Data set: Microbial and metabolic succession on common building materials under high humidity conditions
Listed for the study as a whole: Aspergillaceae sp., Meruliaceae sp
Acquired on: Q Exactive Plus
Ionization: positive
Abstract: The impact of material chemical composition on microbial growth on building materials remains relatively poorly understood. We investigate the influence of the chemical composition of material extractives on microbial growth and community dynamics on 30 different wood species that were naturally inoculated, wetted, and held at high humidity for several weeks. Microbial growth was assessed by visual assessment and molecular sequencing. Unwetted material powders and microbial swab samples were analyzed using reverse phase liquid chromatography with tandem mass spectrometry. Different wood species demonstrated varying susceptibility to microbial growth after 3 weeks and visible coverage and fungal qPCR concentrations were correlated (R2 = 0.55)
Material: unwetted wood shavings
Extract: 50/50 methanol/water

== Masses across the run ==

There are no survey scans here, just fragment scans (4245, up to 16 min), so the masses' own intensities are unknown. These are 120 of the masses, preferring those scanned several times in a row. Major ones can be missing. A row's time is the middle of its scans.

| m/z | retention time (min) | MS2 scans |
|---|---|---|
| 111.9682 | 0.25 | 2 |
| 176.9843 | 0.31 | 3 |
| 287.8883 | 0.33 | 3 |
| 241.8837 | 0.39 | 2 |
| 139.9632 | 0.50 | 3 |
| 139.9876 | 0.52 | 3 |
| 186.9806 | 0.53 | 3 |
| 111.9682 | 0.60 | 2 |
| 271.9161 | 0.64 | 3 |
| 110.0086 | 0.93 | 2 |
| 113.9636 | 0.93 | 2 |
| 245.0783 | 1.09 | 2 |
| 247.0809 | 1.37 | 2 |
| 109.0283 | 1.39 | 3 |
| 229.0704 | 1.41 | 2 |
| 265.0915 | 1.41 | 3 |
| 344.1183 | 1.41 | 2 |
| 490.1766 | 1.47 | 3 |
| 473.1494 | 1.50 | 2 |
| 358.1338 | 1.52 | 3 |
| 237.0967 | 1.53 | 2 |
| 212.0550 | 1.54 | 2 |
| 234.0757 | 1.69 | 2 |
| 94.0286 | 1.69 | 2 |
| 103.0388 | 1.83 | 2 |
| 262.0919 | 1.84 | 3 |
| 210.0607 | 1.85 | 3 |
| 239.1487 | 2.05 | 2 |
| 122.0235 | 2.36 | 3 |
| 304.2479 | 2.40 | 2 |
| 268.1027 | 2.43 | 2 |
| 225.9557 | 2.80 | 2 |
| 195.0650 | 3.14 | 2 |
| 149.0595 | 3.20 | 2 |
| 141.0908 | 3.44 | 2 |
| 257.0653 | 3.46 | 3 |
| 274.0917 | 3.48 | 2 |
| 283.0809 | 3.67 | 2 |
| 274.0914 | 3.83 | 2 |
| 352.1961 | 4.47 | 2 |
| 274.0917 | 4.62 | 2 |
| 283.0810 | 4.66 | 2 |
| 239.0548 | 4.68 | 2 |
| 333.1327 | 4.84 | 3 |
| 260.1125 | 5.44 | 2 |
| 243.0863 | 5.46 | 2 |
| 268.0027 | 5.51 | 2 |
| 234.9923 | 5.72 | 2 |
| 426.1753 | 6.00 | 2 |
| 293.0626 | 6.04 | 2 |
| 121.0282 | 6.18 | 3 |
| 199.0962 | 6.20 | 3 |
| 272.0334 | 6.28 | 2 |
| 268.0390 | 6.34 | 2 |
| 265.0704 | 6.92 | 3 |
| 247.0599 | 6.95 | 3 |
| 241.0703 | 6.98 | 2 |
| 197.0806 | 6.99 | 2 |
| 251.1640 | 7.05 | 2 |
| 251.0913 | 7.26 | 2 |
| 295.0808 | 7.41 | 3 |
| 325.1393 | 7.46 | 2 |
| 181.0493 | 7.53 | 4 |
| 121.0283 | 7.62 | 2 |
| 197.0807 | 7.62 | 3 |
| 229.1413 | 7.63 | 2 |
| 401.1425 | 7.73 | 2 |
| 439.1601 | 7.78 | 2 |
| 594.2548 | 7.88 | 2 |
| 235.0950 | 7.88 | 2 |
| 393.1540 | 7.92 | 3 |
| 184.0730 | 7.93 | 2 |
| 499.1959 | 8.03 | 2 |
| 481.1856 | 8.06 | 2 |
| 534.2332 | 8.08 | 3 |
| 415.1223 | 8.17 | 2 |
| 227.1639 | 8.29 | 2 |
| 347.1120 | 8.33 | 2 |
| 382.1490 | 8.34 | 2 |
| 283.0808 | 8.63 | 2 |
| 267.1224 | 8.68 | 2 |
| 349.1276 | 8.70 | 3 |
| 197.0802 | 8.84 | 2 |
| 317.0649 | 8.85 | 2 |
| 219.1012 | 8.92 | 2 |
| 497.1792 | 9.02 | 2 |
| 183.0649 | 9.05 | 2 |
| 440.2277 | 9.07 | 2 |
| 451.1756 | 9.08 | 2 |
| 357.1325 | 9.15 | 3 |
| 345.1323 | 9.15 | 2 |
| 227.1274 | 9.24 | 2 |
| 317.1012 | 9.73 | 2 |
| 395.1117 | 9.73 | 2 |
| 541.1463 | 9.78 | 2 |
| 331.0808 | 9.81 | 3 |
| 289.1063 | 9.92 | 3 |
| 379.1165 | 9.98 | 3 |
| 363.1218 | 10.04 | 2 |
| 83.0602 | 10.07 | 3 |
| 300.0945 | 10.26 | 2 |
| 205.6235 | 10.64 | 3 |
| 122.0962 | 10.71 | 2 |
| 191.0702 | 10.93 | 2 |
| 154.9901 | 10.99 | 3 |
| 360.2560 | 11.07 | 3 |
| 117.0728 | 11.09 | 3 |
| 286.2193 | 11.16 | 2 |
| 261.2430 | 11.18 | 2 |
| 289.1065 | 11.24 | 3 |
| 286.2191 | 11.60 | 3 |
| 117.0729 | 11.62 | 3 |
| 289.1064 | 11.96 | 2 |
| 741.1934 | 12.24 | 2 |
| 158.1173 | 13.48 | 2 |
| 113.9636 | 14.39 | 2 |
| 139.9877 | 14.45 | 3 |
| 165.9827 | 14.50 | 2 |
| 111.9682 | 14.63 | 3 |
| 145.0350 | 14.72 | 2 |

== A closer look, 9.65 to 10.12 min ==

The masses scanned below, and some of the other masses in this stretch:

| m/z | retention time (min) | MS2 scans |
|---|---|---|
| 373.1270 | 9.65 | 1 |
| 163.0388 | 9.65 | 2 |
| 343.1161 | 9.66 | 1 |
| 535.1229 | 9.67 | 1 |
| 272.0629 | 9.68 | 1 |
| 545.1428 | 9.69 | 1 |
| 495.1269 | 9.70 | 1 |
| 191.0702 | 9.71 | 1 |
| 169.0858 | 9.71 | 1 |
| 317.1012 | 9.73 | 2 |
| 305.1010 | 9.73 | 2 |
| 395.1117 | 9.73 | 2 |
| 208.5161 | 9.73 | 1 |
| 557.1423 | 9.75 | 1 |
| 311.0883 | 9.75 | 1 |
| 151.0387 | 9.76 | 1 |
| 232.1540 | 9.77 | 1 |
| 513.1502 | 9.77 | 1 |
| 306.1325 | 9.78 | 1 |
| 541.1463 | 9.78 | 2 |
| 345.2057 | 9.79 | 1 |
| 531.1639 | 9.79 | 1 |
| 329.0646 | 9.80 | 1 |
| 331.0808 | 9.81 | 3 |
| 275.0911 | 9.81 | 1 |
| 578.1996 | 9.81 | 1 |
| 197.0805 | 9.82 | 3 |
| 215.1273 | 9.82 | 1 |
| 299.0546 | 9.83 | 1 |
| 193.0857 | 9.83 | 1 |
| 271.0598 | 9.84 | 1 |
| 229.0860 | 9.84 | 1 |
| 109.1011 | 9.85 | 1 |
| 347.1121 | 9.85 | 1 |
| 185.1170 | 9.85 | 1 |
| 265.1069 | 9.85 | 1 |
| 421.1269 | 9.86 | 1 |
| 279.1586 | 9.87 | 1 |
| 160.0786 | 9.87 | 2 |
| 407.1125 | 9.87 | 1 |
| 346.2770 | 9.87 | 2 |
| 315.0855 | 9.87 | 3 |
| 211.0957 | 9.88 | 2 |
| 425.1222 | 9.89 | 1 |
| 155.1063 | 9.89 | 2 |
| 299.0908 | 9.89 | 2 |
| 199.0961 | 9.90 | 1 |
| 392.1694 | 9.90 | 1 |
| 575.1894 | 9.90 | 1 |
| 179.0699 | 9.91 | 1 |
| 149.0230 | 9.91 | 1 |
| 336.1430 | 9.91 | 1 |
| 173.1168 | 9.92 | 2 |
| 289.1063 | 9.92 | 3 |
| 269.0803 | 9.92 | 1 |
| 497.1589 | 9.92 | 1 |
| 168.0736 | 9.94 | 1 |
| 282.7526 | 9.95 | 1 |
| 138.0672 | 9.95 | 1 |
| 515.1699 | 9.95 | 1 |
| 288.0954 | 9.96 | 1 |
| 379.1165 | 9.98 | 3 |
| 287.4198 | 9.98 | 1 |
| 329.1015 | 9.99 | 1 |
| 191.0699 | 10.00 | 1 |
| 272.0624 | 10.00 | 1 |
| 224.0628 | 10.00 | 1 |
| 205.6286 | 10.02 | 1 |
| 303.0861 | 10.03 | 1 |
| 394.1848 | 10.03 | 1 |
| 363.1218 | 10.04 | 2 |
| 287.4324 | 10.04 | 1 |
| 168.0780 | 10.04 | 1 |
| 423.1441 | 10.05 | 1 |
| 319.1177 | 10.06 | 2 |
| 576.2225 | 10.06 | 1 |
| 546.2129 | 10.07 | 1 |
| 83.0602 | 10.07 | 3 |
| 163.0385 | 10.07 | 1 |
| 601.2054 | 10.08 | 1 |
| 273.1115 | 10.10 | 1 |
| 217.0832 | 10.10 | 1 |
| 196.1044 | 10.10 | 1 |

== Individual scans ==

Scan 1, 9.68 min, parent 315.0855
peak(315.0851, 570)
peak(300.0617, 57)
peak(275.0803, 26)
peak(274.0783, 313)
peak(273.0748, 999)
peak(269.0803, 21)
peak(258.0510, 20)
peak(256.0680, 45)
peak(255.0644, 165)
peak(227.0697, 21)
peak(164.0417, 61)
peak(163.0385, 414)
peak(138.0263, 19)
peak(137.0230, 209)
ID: Ion C17H15O6+, likely [M+H]+ of C17H14O6; structure open.
Peak formulas, by exact mass:
m/z 315.0851 precursor
m/z 273.0748 C15H13O5+
m/z 255.0644 C15H11O4+
m/z 163.0385 C9H7O3+
m/z 137.0230 C7H5O3+

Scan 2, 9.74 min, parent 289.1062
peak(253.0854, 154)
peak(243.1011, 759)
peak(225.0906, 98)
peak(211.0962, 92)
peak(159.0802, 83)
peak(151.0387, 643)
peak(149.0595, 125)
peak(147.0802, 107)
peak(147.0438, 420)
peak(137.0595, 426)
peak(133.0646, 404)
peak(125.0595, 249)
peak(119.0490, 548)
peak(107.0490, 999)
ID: Ion C16H17O5+, likely [M+H]+ of C16H16O5; structure open.
Peak formulas, by exact mass:
m/z 253.0854 C16H13O3+
m/z 243.1011 C15H15O3+
m/z 225.0906 C15H13O2+
m/z 159.0802 C11H11O+
m/z 151.0387 C8H7O3+
m/z 149.0595 C9H9O2+
m/z 147.0802 C10H11O+
m/z 147.0438 C9H7O2+
m/z 137.0595 C8H9O2+
m/z 133.0646 C9H9O+
m/z 125.0595 C7H9O2+
m/z 119.0490 C8H7O+
m/z 107.0490 C7H7O+

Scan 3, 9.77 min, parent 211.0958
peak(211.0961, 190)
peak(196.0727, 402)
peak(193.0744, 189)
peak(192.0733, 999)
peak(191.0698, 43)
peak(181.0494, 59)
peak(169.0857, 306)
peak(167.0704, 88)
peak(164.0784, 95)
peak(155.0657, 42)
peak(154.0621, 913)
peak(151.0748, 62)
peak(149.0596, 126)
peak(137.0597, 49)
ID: Ion C11H15O4+, likely [M+H]+ of C11H14O4; structure open.
Peak formulas, by exact mass:
m/z 211.0961 precursor
m/z 196.0727 C10H12O4+•
m/z 181.0494 C9H9O4+
m/z 169.0857 C9H13O3+
m/z 167.0704 C9H11O3+
m/z 154.0621 C8H10O3+•
m/z 151.0748 C9H11O2+
m/z 149.0596 C9H9O2+
m/z 137.0597 C8H9O2+
Chance of each structure for C11H14O4 [M+H]+:
COc1cc(OC)c(C(C)=O)cc1OC 0.20
3',4',5'-Trimethoxyacetophenone, COc1cc(C(C)=O)cc(OC)c1OC 0.05
something else 0.75

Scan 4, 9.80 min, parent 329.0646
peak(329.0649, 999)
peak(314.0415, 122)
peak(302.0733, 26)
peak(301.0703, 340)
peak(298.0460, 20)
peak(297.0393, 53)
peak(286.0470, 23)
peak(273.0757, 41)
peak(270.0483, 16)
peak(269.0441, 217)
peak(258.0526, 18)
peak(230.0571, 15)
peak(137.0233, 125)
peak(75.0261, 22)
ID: Ion C17H13O7+, likely [M+H]+ of C17H12O7; structure open.
Peak formulas, by exact mass:
m/z 329.0649 precursor
m/z 314.0415 C16H10O7+•
m/z 301.0703 C16H13O6+
m/z 297.0393 C16H9O6+
m/z 273.0757 C15H13O5+
m/z 269.0441 C15H9O5+
m/z 137.0233 C7H5O3+
Chance of each structure for C17H12O7 [M+H]+:
COC1=CC(=O)C(c2coc3cc(O)ccc3c2=O)=C(OC)C1=O (in silico) 0.08
COc1cc2c(cc1O)COc1c-2oc2cc(O)c(O)cc2c1=O 0.04
COc1cc2oc(=O)c3c4cc(OC)c(O)cc4oc3c2cc1O 0.04
something else 0.84

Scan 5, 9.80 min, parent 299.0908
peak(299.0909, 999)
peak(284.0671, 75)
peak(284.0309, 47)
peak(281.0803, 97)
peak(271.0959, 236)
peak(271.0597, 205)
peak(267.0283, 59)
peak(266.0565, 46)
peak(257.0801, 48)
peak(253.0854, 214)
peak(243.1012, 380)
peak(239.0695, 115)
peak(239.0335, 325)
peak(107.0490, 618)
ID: Composition C17H15O5+; not identified further.
Peak formulas, by exact mass:
m/z 299.0909 precursor
m/z 284.0671 C16H12O5+•
m/z 281.0803 C17H13O4+
m/z 271.0959 C16H15O4+
m/z 271.0597 C15H11O5+
m/z 257.0801 C15H13O4+
m/z 253.0854 C16H13O3+
m/z 243.1012 C15H15O3+
m/z 239.0695 C15H11O3+
m/z 107.0490 C7H7O+
Chance of each structure:
O=C1C=C(c2ccc(O)cc2O)C(Cc2ccc(O)cc2)O1 as [M+H]+ 0.19
COc1cc(O)c2c(c1)OCC(O)(Cc1ccc(O)cc1)C2=O as [M+H-H2O]+ 0.04
COc1cc(O)cc2c1C(=O)C(O)(Cc1ccc(O)cc1)CO2 as [M+H-H2O]+ (in silico) 0.03
something else 0.74

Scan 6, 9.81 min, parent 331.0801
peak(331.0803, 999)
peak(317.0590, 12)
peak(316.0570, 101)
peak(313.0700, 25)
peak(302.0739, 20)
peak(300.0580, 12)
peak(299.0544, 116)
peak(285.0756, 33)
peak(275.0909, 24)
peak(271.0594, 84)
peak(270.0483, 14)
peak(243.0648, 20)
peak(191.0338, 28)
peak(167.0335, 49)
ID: Composition C17H15O7+; not identified further. Class: Isoflavonoids.
Peak formulas, by exact mass:
m/z 331.0803 precursor
m/z 316.0570 C16H12O7+•
m/z 313.0700 C17H13O6+
m/z 299.0544 C16H11O6+
m/z 285.0756 C16H13O5+
m/z 275.0909 C15H15O5+
m/z 271.0594 C15H11O5+
m/z 243.0648 C14H11O4+
m/z 191.0338 C10H7O4+
m/z 167.0335 C8H7O4+

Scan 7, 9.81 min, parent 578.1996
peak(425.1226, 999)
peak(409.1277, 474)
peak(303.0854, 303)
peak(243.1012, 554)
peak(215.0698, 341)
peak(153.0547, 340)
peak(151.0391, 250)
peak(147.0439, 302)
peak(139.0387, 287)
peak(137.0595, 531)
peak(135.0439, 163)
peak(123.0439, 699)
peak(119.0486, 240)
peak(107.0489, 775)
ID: Ion formula probably C31H32NO10+.
Peak formulas, by exact mass:
m/z 425.1226 C23H21O8+
m/z 409.1277 C23H21O7+
m/z 303.0854 C16H15O6+
m/z 243.1012 C15H15O3+
m/z 215.0698 C13H11O3+
m/z 153.0547 C8H9O3+
m/z 151.0391 C8H7O3+
m/z 147.0439 C9H7O2+
m/z 139.0387 C7H7O3+
m/z 137.0595 C8H9O2+
m/z 135.0439 C8H7O2+
m/z 123.0439 C7H7O2+
m/z 119.0486 C8H7O+
m/z 107.0489 C7H7O+

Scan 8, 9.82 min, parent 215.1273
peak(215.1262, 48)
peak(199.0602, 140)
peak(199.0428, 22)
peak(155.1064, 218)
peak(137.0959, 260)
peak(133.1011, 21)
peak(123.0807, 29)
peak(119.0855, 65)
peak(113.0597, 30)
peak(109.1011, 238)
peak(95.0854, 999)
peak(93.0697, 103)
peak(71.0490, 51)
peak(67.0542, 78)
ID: Ion C11H19O4+, likely [M+H]+ of C11H18O4; structure open. A better scan would help confirm this.
Peak formulas, by exact mass:
m/z 215.1262 precursor
m/z 155.1064 C9H15O2+
m/z 137.0959 C9H13O+
m/z 119.0855 C9H11+
m/z 109.1011 C8H13+
m/z 95.0854 C7H11+
m/z 93.0697 C7H9+
m/z 71.0490 C4H7O+
m/z 67.0542 C5H7+

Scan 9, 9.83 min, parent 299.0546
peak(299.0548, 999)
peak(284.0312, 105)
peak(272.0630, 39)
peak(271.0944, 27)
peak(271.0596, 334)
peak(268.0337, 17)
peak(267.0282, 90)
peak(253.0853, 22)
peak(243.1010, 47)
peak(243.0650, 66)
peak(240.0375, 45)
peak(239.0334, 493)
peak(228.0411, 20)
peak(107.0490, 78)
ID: Composition C16H11O6+; not identified further. May be an in-source fragment.
Peak formulas, by exact mass:
m/z 299.0548 precursor
m/z 284.0312 C15H8O6+•
m/z 271.0596 C15H11O5+
m/z 243.0650 C14H11O4+

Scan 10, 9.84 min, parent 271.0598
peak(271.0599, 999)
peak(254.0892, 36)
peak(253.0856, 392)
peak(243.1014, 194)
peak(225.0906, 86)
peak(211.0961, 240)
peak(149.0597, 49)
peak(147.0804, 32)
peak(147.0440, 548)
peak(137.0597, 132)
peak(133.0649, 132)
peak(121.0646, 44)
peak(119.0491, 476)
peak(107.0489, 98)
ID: Composition C15H11O5+; not identified further. May be an in-source fragment.

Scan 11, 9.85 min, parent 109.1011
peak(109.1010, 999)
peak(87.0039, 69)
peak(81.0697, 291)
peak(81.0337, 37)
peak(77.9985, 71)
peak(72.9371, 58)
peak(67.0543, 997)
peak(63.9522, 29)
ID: Composition C8H13+; not identified further.
Peak formulas, by exact mass:
m/z 109.1010 precursor
m/z 81.0697 C6H9+
m/z 67.0543 C5H7+

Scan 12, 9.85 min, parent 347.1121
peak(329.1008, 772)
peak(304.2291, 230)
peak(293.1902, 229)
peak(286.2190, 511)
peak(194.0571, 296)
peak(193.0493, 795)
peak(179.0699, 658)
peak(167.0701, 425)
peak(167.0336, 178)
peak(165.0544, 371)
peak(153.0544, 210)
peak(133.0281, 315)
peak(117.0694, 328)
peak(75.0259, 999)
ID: Ion formula probably C18H19O7+.
Peak formulas, by exact mass:
m/z 329.1008 C18H17O6+
m/z 194.0571 C10H10O4+•
m/z 193.0493 C10H9O4+
m/z 179.0699 C10H11O3+
m/z 167.0701 C9H11O3+
m/z 167.0336 C8H7O4+
m/z 165.0544 C9H9O3+
m/z 153.0544 C8H9O3+
m/z 133.0281 C8H5O2+
m/z 117.0694 C9H9+
Chance of each structure for C18H18O7 [M+H]+:
COc1cc(C2COc3cc(O)cc(OC)c3C2=O)cc(O)c1OC 0.10
COc1cc2c(cc1O)OCC(c1ccc(OC)c(O)c1OC)C2=O 0.05
something else 0.85

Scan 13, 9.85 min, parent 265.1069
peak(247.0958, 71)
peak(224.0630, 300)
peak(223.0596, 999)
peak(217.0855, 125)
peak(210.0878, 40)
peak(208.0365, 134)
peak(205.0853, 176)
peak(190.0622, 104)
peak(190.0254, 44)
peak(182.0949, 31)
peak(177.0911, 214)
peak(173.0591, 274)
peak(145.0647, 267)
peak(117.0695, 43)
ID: Composition C14H17O5+; not identified further.
Peak formulas, by exact mass:
m/z 247.0958 C14H15O4+
m/z 223.0596 C11H11O5+
m/z 217.0855 C13H13O3+
m/z 208.0365 C10H8O5+•
m/z 205.0853 C12H13O3+
m/z 190.0622 C11H10O3+•
m/z 177.0911 C11H13O2+
m/z 173.0591 C11H9O2+
m/z 145.0647 C10H9O+
m/z 117.0695 C9H9+
Chance of each structure for C14H16O5 [M+H]+:
CC=CC(=O)c1c(OC)cc(OC)c(C(C)=O)c1O (in silico) 0.11
5,6,7-trimethoxy-3-prop-2-enyl-3H-2-benzofuran-1-one, C=CCC1OC(=O)c2c1cc(OC)c(OC)c2OC 0.06
something else 0.83

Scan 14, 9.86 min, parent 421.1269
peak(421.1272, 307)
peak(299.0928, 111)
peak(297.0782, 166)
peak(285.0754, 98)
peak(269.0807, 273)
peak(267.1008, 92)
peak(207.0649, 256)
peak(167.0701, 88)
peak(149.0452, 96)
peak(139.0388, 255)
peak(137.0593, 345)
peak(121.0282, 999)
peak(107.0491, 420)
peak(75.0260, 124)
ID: Candidate ion formulas, none certain: C16H25N2O9S+, score 0.19.

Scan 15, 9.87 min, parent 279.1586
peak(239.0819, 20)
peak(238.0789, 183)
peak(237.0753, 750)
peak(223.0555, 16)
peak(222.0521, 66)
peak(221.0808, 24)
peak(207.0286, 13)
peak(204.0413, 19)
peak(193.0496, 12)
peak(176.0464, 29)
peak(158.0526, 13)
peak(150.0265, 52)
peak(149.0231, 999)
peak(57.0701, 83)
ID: Ion C16H23O4+, likely [M+H]+ of C16H22O4; structure open.
Peak formulas, by exact mass:
m/z 149.0231 C8H5O3+
m/z 57.0701 C4H9+

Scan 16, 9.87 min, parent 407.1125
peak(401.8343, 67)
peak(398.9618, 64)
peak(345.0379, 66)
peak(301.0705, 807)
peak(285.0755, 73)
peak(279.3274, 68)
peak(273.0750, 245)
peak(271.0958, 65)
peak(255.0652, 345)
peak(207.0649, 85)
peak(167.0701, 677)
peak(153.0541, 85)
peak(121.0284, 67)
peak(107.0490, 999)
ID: Ion formula probably C23H19O7+. A better scan would help confirm this.
Peak formulas, by exact mass:
m/z 301.0705 C16H13O6+
m/z 285.0755 C16H13O5+
m/z 273.0750 C15H13O5+
m/z 271.0958 C16H15O4+
m/z 255.0652 C15H11O4+
m/z 207.0649 C11H11O4+
m/z 167.0701 C9H11O3+
m/z 153.0541 C8H9O3+
m/z 121.0284 C7H5O2+
m/z 107.0490 C7H7O+

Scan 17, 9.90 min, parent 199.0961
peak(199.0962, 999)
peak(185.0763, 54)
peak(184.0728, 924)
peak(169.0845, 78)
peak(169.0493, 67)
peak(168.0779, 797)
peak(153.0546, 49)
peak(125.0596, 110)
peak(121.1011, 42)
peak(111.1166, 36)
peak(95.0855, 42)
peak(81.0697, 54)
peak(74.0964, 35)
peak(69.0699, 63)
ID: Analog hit: 1,3,5-Trimethoxybenzene | COc1cc(OC)cc(OC)c1 | [M+H]+ | delta +30.0106 | +CH2O. Formula C10H14O4, [M+H]+. The link is tentative.
Peak formulas, by exact mass:
m/z 199.0962 precursor
m/z 168.0779 C9H12O3+•
m/z 125.0596 C7H9O2+

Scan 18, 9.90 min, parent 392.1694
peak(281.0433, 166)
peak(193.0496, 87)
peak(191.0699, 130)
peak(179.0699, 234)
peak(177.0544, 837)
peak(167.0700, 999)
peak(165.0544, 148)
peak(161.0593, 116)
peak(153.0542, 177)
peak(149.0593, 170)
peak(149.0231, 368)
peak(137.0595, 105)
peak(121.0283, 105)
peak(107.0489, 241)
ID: Ion C20H26NO7+, likely [M+NH4]+ of C20H22O7; structure open.
Peak formulas, by exact mass:
m/z 193.0496 C10H9O4+
m/z 191.0699 C11H11O3+
m/z 179.0699 C10H11O3+
m/z 177.0544 C10H9O3+
m/z 167.0700 C9H11O3+
m/z 165.0544 C9H9O3+
m/z 161.0593 C10H9O2+
m/z 153.0542 C8H9O3+
m/z 149.0593 C9H9O2+
m/z 149.0231 C8H5O3+
m/z 137.0595 C8H9O2+
m/z 121.0283 C7H5O2+
m/z 107.0489 C7H7O+

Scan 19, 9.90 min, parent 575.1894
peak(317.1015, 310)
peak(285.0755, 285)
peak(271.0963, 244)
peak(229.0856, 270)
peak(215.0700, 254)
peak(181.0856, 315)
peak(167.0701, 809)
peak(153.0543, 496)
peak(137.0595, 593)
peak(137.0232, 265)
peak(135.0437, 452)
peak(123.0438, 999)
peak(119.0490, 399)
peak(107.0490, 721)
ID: Candidate ion formulas, none certain: C32H31O10+, score 0.18.

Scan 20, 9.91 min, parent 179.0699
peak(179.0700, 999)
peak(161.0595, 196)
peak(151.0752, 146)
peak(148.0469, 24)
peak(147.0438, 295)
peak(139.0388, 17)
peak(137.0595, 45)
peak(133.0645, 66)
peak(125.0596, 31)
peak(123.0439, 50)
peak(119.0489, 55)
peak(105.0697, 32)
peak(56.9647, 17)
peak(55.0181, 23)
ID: Formula C10H10O3, ion [M+H]+. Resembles Coniferyl aldehyde (O=CC=Cc1ccc(O)c(OC)c1) but not peak for peak; possibly an isomer.
Peak formulas, by exact mass:
m/z 179.0700 precursor
m/z 161.0595 C10H9O2+
m/z 151.0752 C9H11O2+
m/z 147.0438 C9H7O2+
m/z 137.0595 C8H9O2+
m/z 133.0645 C9H9O+
m/z 123.0439 C7H7O2+
m/z 119.0489 C8H7O+
m/z 105.0697 C8H9+
m/z 55.0181 C3H3O+

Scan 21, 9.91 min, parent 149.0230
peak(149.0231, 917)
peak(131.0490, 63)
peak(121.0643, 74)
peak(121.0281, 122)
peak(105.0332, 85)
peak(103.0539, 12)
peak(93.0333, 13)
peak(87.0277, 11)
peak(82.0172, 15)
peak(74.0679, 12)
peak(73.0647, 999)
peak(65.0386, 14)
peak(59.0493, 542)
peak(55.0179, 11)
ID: Ion formula probably C8H5O3+. The call may need more than this one scan. Much of the strong signal is not assigned to this ion.

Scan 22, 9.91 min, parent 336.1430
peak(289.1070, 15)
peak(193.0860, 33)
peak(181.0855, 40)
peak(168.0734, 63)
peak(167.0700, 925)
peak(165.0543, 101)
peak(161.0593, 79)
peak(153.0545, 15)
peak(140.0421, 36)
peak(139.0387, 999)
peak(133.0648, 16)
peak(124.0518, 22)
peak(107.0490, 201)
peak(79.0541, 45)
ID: Ion C17H22NO6+, likely [M+NH4]+ of C17H18O6; structure open.
Peak formulas, by exact mass:
m/z 181.0855 C10H13O3+
m/z 167.0700 C9H11O3+
m/z 165.0543 C9H9O3+
m/z 161.0593 C10H9O2+
m/z 139.0387 C7H7O3+
m/z 107.0490 C7H7O+
m/z 79.0541 C6H7+

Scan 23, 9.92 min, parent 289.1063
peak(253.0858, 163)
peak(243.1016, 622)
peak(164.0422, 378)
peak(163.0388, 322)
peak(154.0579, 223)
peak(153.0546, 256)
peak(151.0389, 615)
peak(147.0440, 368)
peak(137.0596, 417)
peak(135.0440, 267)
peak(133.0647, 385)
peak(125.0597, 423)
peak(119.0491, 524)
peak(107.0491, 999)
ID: Ion C16H17O5+, likely [M+H]+ of C16H16O5; structure open.
Peak formulas, by exact mass:
m/z 253.0858 C16H13O3+
m/z 243.1016 C15H15O3+
m/z 163.0388 C9H7O3+
m/z 153.0546 C8H9O3+
m/z 151.0389 C8H7O3+
m/z 147.0440 C9H7O2+
m/z 137.0596 C8H9O2+
m/z 135.0440 C8H7O2+
m/z 133.0647 C9H9O+
m/z 125.0597 C7H9O2+
m/z 119.0491 C8H7O+
m/z 107.0491 C7H7O+

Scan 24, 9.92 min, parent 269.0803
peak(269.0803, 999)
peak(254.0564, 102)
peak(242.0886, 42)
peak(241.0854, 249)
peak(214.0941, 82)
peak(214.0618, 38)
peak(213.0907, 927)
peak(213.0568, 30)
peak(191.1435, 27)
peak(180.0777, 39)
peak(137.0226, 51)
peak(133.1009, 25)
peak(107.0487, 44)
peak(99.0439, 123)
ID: Composition C16H13O4+; not identified further.
Peak formulas, by exact mass:
m/z 269.0803 precursor
m/z 254.0564 C15H10O4+•
m/z 241.0854 C15H13O3+
m/z 213.0907 C14H13O2+
m/z 137.0226 C7H5O3+
m/z 107.0487 C7H7O+
m/z 99.0439 C5H7O2+

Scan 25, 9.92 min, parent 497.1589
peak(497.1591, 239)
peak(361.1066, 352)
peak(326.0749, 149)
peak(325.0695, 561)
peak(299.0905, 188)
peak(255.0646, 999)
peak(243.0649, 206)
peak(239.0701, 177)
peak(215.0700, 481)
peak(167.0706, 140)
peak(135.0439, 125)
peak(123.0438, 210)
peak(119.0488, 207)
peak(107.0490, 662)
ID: Ion C30H25O7+, likely [M+H]+ of C30H24O7; structure open.
Peak formulas, by exact mass:
m/z 497.1591 precursor
m/z 361.1066 C22H17O5+
m/z 325.0695 C18H13O6+
m/z 299.0905 C17H15O5+
m/z 255.0646 C15H11O4+
m/z 243.0649 C14H11O4+
m/z 239.0701 C15H11O3+
m/z 215.0700 C13H11O3+
m/z 167.0706 C9H11O3+
m/z 135.0439 C8H7O2+
m/z 123.0438 C7H7O2+
m/z 119.0488 C8H7O+
m/z 107.0490 C7H7O+
Chance of each structure for C30H24O7 [M+H]+:
Oc1ccc(C2=CC(c3c(O)ccc4c3OC(c3ccc(O)cc3)C(O)C4)c3ccc(O)cc3O2)cc1 (in silico) 0.11
Oc1ccc(C2=CC(c3cc4c(cc3O)OC(c3ccc(O)cc3)C(O)C4)c3ccc(O)cc3O2)cc1 (in silico) 0.03
something else 0.86

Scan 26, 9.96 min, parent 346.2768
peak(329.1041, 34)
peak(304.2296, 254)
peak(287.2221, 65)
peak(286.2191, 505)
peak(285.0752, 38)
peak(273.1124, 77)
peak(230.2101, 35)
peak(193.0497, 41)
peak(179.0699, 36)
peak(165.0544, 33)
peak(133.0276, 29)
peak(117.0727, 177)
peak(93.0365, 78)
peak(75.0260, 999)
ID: Losses from the precursor: C3H6 to 304.2296. Candidate ion formulas, none certain: C19H40NO2S+, score 0.17.

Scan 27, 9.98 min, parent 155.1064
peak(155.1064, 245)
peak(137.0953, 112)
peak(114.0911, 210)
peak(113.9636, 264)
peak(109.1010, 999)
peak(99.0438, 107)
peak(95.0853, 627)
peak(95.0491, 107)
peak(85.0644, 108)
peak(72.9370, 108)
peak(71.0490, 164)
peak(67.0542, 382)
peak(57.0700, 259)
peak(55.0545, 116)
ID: Ion C9H15O2+, likely [M+H]+ of C9H14O2; structure open.
Peak formulas, by exact mass:
m/z 155.1064 precursor
m/z 137.0953 C9H13O+
m/z 109.1010 C8H13+
m/z 99.0438 C5H7O2+
m/z 95.0853 C7H11+
m/z 95.0491 C6H7O+
m/z 85.0644 C5H9O+
m/z 71.0490 C4H7O+
m/z 67.0542 C5H7+
m/z 57.0700 C4H9+
m/z 55.0545 C4H7+
Chance of each structure for C9H14O2 [M+H]+:
5-pent-1-enyloxolan-2-one, CCCC=CC1CCC(=O)O1 0.10
something else 0.90

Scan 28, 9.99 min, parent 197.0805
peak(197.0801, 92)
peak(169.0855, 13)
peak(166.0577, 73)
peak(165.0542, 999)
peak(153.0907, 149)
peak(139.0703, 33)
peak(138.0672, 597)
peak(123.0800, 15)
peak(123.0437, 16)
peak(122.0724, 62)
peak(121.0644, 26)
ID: Putatively Methyl 3,4-dimethoxybenzoate (C10H12O4, [M+H]+): COC(=O)c1ccc(OC)c(OC)c1.
Peak formulas, by exact mass:
m/z 197.0801 precursor
m/z 165.0542 C9H9O3+
m/z 153.0907 C9H13O2+
m/z 138.0672 C8H10O2+•
m/z 123.0800 C8H11O+
m/z 123.0437 C7H7O2+
m/z 121.0644 C8H9O+

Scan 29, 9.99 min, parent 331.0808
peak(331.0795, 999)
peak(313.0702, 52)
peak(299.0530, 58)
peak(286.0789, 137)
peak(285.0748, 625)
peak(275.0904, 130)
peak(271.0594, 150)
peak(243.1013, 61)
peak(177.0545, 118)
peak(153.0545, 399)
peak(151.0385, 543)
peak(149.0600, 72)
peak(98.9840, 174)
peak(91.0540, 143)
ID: Composition C17H15O7+; not identified further.
Peak formulas, by exact mass:
m/z 331.0795 precursor
m/z 313.0702 C17H13O6+
m/z 299.0530 C16H11O6+
m/z 285.0748 C16H13O5+
m/z 275.0904 C15H15O5+
m/z 271.0594 C15H11O5+
m/z 243.1013 C15H15O3+
m/z 177.0545 C10H9O3+
m/z 153.0545 C8H9O3+
m/z 151.0385 C8H7O3+
m/z 149.0600 C9H9O2+
m/z 91.0540 C7H7+

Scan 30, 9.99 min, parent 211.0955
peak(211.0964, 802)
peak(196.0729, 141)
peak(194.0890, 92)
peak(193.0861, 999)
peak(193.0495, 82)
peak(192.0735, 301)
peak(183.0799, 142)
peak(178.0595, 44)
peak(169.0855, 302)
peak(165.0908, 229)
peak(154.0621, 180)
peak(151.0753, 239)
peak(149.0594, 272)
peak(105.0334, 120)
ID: Ion C11H15O4+, likely [M+H]+ of C11H14O4; structure open.
Peak formulas, by exact mass:
m/z 211.0964 precursor
m/z 196.0729 C10H12O4+•
m/z 193.0861 C11H13O3+
m/z 169.0855 C9H13O3+
m/z 165.0908 C10H13O2+
m/z 154.0621 C8H10O3+•
m/z 151.0753 C9H11O2+
m/z 149.0594 C9H9O2+
m/z 105.0334 C7H5O+
Chance of each structure for C11H14O4 [M+H]+:
Methylxanthoxylin, COc1cc(OC)c(C(C)=O)c(O)c1C 0.23
Bancroftinone, COc1cc(O)c(C(C)=O)c(OC)c1C 0.09
2',4',6'-Trimethoxyacetophenone, COc1cc(OC)c(C(C)=O)c(OC)c1 0.07
1-(2,6-dihydroxy-4-methoxy-3,5-dimethylphenyl)ethanone, COc1c(C)c(O)c(C(C)=O)c(O)c1C 0.03
1-(2-hydroxy-3,6-dimethoxy-4-methylphenyl)ethanone, COc1cc(C)c(OC)c(O)c1C(C)=O 0.03
something else 0.55

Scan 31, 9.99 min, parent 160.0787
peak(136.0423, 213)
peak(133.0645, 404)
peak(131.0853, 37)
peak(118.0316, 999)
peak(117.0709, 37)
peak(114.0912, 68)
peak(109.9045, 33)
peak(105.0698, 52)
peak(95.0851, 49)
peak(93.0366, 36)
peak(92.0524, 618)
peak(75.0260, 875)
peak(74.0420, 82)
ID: Ion formula probably C7H14NOS+.
Peak formulas, by exact mass:
m/z 118.0316 C4H8NOS+
m/z 114.0912 C6H12NO+
m/z 95.0851 C7H11+
m/z 92.0524 C3H10NS+
m/z 75.0260 C3H7S+

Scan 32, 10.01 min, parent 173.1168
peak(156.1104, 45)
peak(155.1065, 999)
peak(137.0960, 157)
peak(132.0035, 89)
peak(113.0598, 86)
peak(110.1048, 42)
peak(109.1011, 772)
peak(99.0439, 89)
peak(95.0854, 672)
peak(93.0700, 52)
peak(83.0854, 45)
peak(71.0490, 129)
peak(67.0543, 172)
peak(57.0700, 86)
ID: Ion C9H17O3+, likely [M+H]+ of C9H16O3; structure open.
Peak formulas, by exact mass:
m/z 155.1065 C9H15O2+
m/z 137.0960 C9H13O+
m/z 113.0598 C6H9O2+
m/z 109.1011 C8H13+
m/z 99.0439 C5H7O2+
m/z 95.0854 C7H11+
m/z 93.0700 C7H9+
m/z 83.0854 C6H11+
m/z 71.0490 C4H7O+
m/z 67.0543 C5H7+
m/z 57.0700 C4H9+

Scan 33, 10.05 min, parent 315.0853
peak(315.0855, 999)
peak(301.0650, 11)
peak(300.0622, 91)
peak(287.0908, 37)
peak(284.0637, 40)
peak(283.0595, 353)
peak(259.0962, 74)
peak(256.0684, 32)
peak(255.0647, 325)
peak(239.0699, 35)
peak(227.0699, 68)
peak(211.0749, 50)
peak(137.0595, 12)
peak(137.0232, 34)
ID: Ion C17H15O6+, likely [M+H]+ of C17H14O6; structure open. Class: Isoflavonoids.
Peak formulas, by exact mass:
m/z 315.0855 precursor
m/z 300.0622 C16H12O6+•
m/z 287.0908 C16H15O5+
m/z 283.0595 C16H11O5+
m/z 259.0962 C15H15O4+
m/z 255.0647 C15H11O4+
m/z 239.0699 C15H11O3+
m/z 227.0699 C14H11O3+
m/z 211.0749 C14H11O2+
m/z 137.0232 C7H5O3+

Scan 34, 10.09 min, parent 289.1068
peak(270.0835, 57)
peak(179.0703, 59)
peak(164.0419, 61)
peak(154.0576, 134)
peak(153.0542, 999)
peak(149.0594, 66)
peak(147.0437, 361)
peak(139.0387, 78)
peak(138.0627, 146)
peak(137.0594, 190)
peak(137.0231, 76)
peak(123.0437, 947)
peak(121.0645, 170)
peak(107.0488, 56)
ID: Ion C16H17O5+, likely [M+H]+ of C16H16O5; structure open.
Peak formulas, by exact mass:
m/z 179.0703 C10H11O3+
m/z 153.0542 C8H9O3+
m/z 149.0594 C9H9O2+
m/z 147.0437 C9H7O2+
m/z 139.0387 C7H7O3+
m/z 137.0594 C8H9O2+
m/z 137.0231 C7H5O3+
m/z 123.0437 C7H7O2+
m/z 121.0645 C8H9O+
m/z 107.0488 C7H7O+

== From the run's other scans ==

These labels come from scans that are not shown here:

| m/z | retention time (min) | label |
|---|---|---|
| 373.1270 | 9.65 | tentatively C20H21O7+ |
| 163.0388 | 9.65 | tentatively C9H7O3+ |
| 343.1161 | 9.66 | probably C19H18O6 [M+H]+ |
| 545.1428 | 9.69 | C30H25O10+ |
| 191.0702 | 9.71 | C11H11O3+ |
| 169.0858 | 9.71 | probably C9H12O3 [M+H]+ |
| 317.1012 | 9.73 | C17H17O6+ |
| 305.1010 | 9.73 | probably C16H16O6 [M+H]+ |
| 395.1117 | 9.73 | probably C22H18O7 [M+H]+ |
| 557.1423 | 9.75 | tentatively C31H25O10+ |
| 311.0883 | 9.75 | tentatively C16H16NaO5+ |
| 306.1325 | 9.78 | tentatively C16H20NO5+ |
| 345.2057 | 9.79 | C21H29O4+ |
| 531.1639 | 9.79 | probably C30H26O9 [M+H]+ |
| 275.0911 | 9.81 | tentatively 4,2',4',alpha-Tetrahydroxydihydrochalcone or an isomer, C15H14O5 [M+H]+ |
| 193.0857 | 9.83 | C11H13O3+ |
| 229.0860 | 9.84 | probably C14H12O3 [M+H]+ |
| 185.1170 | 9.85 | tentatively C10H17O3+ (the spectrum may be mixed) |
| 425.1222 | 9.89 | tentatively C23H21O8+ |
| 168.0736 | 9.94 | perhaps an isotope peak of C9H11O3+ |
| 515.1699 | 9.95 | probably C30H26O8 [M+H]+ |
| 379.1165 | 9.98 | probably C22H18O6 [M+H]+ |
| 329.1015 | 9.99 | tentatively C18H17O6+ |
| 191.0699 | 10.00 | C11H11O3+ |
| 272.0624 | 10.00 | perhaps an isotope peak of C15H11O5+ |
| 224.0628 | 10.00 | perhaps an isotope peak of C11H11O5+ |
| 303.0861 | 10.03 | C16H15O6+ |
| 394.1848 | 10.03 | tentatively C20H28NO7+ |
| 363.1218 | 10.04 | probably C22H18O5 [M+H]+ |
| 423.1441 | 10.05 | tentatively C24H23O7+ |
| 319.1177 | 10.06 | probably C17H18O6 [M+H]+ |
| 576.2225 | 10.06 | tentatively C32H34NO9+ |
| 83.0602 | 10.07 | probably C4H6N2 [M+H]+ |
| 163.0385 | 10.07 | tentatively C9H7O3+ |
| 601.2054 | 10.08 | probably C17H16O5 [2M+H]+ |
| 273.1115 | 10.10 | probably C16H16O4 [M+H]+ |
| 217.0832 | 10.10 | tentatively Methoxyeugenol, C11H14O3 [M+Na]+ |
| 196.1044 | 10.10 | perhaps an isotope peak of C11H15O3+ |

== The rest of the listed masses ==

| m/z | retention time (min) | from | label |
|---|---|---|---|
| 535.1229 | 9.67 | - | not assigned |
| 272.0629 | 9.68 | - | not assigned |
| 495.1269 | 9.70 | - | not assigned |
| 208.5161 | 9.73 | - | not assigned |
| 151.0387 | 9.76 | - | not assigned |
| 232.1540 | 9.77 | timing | probably [M+NH4]+ of the molecule that gives 215.1273 (C11H18O4) |
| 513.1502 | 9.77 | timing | probably [M+H-H2O]+ of the molecule that gives 531.1639 (C30H26O9) |
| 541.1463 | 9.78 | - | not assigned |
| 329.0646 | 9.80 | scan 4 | probably C17H12O7 [M+H]+ |
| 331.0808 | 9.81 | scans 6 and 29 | C17H15O7+ |
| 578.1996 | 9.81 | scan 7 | tentatively C31H32NO10+ |
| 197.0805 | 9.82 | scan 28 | putatively Methyl 3,4-dimethoxybenzoate, C10H12O4 [M+H]+ |
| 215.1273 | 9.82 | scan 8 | probably C11H18O4 [M+H]+ |
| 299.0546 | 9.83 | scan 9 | probably C16H11O6+ |
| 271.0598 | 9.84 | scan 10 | probably C15H11O5+ |
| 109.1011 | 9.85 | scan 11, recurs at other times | C8H13+ (perhaps background, or a peak's tail) |
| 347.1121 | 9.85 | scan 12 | tentatively C18H19O7+ |
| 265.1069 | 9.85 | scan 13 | C14H17O5+ |
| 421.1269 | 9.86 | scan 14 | not assigned |
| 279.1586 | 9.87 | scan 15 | probably C16H22O4 [M+H]+ |
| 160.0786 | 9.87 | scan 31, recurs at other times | tentatively C7H14NOS+ (perhaps background, or a peak's tail) |
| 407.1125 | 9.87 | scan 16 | tentatively C23H19O7+ |
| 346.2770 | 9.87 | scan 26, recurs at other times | not assigned (perhaps background, or a peak's tail) |
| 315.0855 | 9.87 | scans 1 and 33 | probably C17H14O6 [M+H]+ |
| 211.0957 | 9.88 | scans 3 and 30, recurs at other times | probably C11H14O4 [M+H]+ (perhaps background, or a peak's tail) |
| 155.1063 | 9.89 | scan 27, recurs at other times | probably C9H14O2 [M+H]+ (perhaps background, or a peak's tail) |
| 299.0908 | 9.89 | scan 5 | C17H15O5+ |
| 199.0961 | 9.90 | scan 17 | probably C10H14O4 [M+H]+ |
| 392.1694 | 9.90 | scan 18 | probably C20H22O7 [M+NH4]+ |
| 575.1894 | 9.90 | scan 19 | not assigned |
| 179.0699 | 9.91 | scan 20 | tentatively Coniferyl aldehyde or an isomer, C10H10O3 [M+H]+ |
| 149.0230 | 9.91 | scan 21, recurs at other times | tentatively C8H5O3+ (the spectrum may be mixed) (perhaps background, or a peak's tail) |
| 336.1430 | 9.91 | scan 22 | probably C17H18O6 [M+NH4]+ |
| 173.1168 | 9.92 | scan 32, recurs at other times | probably C9H16O3 [M+H]+ (perhaps background, or a peak's tail) |
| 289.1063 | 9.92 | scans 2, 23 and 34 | probably C16H16O5 [M+H]+ |
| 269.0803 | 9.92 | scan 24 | C16H13O4+ |
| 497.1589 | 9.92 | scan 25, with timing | probably [M+H-H2O]+ of the molecule that gives 515.1699 (C30H26O8) |
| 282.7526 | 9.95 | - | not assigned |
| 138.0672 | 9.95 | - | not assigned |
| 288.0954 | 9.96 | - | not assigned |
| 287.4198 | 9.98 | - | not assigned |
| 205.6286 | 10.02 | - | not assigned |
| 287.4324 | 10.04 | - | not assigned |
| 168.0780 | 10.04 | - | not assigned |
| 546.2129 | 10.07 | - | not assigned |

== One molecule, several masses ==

- At 9.79 min, 2 masses probably come from one molecule, C30H26O9: 531.1639 [M+H]+ and 513.1502 [M+H-H2O]+.
- At 9.82 min, 2 masses probably come from one molecule, C11H18O4: 215.1273 [M+H]+ and 232.1540 [M+NH4]+.
- At 9.95 min, 2 masses probably come from one molecule, C30H26O8: 515.1699 [M+H]+ and 497.1589 [M+H-H2O]+.